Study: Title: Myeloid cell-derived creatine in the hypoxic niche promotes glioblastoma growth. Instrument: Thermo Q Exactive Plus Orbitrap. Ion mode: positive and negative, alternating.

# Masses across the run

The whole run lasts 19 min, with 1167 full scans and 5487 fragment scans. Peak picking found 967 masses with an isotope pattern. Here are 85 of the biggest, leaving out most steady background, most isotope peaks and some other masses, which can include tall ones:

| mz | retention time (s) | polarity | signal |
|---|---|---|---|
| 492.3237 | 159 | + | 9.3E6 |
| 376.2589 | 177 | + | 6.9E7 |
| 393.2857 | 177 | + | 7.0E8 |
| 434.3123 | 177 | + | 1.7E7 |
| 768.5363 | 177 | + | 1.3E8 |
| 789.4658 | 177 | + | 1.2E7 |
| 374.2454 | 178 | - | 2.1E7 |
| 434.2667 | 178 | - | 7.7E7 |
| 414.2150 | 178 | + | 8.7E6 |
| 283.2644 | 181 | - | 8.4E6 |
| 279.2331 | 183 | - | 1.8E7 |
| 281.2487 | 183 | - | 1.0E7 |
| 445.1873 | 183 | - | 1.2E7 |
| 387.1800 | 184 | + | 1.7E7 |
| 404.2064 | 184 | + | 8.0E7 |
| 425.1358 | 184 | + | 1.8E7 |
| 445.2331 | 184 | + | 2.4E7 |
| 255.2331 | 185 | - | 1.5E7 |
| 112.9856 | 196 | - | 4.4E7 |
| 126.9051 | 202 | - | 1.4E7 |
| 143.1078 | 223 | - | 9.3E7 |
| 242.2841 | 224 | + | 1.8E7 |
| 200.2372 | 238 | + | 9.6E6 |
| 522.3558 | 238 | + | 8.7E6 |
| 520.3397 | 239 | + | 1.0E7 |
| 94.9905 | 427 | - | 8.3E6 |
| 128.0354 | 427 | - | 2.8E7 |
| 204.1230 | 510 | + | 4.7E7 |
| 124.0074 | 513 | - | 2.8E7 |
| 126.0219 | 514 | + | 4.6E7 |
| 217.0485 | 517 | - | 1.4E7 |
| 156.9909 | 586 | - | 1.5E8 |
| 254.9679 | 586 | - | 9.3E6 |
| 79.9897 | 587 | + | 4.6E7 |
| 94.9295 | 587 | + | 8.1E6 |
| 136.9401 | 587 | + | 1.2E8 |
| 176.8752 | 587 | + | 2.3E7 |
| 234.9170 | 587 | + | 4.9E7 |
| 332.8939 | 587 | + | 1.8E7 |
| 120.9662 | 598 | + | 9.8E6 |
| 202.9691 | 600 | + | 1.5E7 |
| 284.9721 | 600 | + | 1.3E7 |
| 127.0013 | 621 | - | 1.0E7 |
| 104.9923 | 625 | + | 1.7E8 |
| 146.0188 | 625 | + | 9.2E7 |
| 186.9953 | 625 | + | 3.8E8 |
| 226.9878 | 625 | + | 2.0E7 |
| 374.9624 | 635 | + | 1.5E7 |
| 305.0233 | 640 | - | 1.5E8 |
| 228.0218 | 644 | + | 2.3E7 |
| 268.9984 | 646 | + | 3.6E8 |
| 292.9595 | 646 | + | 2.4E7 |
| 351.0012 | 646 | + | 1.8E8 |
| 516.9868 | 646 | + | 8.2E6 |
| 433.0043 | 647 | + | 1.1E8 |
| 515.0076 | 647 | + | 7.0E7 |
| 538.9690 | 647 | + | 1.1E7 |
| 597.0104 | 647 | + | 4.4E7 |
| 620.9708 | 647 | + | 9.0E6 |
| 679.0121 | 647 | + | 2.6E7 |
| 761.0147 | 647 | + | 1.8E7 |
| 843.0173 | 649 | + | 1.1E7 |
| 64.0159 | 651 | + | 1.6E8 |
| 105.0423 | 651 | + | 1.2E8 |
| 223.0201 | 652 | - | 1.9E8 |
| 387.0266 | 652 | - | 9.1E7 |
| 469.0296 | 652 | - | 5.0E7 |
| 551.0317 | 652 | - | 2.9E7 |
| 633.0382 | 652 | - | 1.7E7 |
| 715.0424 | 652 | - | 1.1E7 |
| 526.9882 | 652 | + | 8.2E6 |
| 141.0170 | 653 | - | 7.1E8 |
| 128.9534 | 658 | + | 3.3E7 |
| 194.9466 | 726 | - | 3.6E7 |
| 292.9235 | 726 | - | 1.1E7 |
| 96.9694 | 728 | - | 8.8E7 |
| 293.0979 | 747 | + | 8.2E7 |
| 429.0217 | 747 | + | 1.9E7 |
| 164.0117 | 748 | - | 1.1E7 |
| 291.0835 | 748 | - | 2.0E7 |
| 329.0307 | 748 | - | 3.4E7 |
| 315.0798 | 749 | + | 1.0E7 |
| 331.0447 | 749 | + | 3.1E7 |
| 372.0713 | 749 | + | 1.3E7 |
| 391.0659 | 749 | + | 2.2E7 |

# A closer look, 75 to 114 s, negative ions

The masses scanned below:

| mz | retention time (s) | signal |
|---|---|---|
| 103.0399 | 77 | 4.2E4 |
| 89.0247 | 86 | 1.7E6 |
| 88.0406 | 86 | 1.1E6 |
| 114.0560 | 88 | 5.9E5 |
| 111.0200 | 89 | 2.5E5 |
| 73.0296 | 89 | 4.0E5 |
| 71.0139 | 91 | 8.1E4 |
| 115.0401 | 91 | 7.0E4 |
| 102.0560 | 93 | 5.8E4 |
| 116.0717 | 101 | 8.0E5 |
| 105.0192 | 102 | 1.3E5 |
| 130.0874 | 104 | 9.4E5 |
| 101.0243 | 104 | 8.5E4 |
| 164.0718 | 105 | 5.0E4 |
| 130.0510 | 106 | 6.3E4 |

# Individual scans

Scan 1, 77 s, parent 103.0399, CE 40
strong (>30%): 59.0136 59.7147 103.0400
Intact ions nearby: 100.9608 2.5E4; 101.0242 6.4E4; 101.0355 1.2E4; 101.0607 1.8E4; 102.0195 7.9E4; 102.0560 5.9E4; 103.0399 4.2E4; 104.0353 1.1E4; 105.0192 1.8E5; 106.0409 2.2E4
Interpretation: Composition C4H7O3-; not identified further. A better scan would help confirm this. (p = 0.98).
Fragment ions:
103.0400: precursor
59.0136: C2H3O2- (loss of C2H4O)

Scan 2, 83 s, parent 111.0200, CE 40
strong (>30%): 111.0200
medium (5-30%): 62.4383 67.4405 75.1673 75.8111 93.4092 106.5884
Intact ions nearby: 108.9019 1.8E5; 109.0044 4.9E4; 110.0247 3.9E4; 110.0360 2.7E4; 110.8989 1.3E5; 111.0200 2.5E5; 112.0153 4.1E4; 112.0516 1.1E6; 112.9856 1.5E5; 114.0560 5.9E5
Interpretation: Composition C4H3N2O2-; not identified further. A better scan would help confirm this.

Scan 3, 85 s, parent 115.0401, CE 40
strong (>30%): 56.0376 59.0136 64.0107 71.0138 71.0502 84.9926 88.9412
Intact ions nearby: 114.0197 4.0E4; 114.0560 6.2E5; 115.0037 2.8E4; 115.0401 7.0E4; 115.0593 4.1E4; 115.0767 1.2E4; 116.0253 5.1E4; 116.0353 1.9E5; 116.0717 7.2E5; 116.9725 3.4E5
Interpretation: C5H7O3-; most likely C5H8O3 as [M-H]-. No structure assigned. (p = 0.90).
Possible structures for C5H8O3 [M-H]- (probability):
0.14 5-oxopentanoate, O=CCCCC(=O)O
0.12 4-methyloxetane-2-carboxylic acid, CC1CC(C(=O)O)O1
0.05 4-(1-hydroxyethyl)oxetan-2-one, CC(O)C1CC(=O)O1
0.69 not listed
Fragment ions:
84.9926: C3HO3- (loss of C2H6)
71.0502: C4H7O- (loss of CO2)
71.0138: C3H3O2- (loss of C2H4O)
59.0136: C2H3O2- (loss of C3H4O)

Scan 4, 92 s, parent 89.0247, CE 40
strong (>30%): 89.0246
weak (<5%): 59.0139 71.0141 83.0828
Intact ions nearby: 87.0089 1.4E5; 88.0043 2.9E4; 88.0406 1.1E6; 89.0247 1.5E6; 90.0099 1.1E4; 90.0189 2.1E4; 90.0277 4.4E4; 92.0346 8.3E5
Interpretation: Ion formula probably C3H5O3-. (p = 0.89).
Possible structures for C3H6O3 [M-H]- (probability):
0.28 2-(hydroxymethyl)oxiran-2-ol, OCC1(O)CO1
0.13 Dihydroxyacetone, O=C(CO)CO
0.06 Glyceraldehyde, O=CC(O)CO
0.53 not listed
Fragment ions:
89.0246: precursor
71.0141: C3H3O2- (loss of H2O)
59.0139: C2H3O2- (loss of CH2O)

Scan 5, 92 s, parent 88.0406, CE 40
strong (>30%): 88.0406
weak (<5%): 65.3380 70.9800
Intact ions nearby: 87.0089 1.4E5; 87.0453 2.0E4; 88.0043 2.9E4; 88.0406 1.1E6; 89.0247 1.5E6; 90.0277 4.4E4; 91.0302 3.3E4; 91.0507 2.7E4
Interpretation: Ion formula probably C3H6NO2-. Possibly formed in the source.

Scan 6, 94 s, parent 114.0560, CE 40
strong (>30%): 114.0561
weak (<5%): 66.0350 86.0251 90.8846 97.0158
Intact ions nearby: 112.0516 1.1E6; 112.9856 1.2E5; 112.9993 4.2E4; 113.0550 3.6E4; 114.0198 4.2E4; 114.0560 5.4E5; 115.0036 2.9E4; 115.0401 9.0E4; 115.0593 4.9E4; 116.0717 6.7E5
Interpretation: C5H8NO2-; most likely C5H9NO2 as [M-H]-. No structure assigned. (p = 0.88).
Fragment ions:
114.0561: precursor
86.0251: C3H4NO2- (loss of C2H4)
66.0350: C4H4N- (loss of CH4O2)

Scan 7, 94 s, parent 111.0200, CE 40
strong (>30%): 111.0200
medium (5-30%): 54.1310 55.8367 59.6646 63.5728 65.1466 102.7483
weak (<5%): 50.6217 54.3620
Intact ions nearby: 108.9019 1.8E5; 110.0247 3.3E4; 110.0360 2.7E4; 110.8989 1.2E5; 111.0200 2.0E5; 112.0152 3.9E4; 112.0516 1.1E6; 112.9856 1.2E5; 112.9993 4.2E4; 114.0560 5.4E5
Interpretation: Composition C4H3N2O2-; not identified further. A better scan would help confirm this.

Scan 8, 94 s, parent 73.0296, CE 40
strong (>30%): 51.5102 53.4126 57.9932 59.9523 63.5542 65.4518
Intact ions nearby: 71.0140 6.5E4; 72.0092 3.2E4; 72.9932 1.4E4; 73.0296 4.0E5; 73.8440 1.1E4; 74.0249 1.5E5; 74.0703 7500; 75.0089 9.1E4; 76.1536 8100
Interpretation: Composition C3H5O2-; not identified further. Possibly formed in the source. Much of the strong signal is not assigned to this ion.

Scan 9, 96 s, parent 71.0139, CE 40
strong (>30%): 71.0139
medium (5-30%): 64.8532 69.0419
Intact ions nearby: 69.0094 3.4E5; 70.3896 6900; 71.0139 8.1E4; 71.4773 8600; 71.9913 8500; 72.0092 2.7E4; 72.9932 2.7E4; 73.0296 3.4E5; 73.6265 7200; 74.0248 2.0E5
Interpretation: Composition C3H3O2-; not identified further. Another ion of the same compound would help confirm this.

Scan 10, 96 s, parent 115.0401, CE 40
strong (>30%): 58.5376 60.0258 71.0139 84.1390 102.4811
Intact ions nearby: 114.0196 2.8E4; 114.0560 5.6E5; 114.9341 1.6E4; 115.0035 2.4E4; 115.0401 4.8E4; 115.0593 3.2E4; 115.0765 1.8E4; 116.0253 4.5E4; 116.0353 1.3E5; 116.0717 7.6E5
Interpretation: Composition C5H7O3-; not identified further. A better scan would help confirm this. The spectrum may be mixed.

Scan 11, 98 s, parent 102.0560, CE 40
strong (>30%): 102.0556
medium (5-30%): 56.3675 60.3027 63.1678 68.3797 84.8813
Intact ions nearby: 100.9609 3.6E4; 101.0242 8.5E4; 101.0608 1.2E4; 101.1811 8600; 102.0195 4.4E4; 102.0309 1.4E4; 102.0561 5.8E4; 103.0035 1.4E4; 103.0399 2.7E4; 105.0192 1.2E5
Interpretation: Ion formula probably C4H8NO2-. A better scan would help confirm this.

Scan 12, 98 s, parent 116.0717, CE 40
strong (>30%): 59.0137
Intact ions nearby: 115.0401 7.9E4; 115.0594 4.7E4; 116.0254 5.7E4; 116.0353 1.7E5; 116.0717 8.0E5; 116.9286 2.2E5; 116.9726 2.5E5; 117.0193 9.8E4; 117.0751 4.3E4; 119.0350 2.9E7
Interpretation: Composition C5H10NO2-; not identified further. (p = 1.00).
Fragment ions:
59.0137: C2H3O2- (loss of C3H7N)

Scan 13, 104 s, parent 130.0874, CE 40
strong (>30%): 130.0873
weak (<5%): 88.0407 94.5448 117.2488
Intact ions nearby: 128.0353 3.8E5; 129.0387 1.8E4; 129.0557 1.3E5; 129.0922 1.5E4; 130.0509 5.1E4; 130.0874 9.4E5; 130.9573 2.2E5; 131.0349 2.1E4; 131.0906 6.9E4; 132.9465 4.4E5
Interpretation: Composition C6H12NO2-; not identified further. A better scan would help confirm this. (p = 0.98).
Fragment ions:
130.0873: precursor
88.0407: C3H6NO2- (loss of C3H6)

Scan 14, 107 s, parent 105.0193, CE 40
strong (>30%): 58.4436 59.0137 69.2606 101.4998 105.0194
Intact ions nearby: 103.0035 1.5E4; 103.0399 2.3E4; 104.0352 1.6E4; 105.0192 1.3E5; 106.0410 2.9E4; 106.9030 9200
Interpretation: Composition C3H5O4-; not identified further. A better scan would help confirm this.

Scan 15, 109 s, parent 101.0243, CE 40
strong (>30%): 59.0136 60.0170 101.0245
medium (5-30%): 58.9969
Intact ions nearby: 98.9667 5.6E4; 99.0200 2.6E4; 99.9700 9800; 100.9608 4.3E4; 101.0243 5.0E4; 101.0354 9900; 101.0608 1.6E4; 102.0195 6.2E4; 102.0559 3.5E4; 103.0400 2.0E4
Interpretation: Composition C4H5O3-; not identified further. The spectrum may be mixed.

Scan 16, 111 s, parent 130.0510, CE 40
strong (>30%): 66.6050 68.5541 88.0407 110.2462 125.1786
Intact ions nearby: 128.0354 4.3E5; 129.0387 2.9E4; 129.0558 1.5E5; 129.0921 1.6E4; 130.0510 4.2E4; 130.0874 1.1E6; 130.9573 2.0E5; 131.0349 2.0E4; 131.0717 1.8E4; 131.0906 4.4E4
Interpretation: Composition C5H8NO3-; not identified further. A better scan would help confirm this. The spectrum may be mixed.

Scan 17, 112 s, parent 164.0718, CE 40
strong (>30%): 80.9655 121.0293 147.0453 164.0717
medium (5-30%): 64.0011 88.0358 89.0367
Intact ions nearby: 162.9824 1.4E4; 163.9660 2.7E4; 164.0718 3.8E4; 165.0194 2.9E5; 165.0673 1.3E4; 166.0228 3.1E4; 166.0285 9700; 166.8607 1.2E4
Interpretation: C9H10NO2-; most likely C9H11NO2 as [M-H]-. No structure assigned.

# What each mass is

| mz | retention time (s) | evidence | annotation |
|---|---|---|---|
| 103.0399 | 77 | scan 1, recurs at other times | probably C4H7O3- (perhaps background, or a peak's tail) |
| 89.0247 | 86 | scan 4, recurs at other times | tentatively C3H5O3- (perhaps background, or a peak's tail) |
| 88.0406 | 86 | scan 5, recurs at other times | tentatively C3H6NO2- (perhaps background, or a peak's tail) |
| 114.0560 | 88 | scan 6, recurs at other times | probably C5H9NO2 [M-H]- (perhaps background, or a peak's tail) |
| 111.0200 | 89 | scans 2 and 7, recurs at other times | probably C4H3N2O2- (perhaps background, or a peak's tail) |
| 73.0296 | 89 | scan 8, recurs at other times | probably C3H5O2- (the spectrum may be mixed) (perhaps background, or a peak's tail) |
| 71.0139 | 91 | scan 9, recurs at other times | probably C3H3O2- (perhaps background, or a peak's tail) |
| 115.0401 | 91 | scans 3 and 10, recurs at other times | probably C5H8O3 [M-H]- (perhaps background, or a peak's tail) |
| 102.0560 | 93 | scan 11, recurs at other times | tentatively C4H8NO2- (perhaps background, or a peak's tail) |
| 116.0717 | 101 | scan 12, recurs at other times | C5H10NO2- (perhaps background, or a peak's tail) |
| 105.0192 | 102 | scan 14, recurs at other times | probably C3H5O4- (perhaps background, or a peak's tail) |
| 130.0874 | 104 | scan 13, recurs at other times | probably C6H12NO2- (perhaps background, or a peak's tail) |
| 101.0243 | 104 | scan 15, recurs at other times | probably C4H5O3- (the spectrum may be mixed) (perhaps background, or a peak's tail) |
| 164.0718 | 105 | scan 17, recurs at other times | probably C9H11NO2 [M-H]- (perhaps background, or a peak's tail) |
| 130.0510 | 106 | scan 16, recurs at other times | probably C5H8NO3- (the spectrum may be mixed) (perhaps background, or a peak's tail) |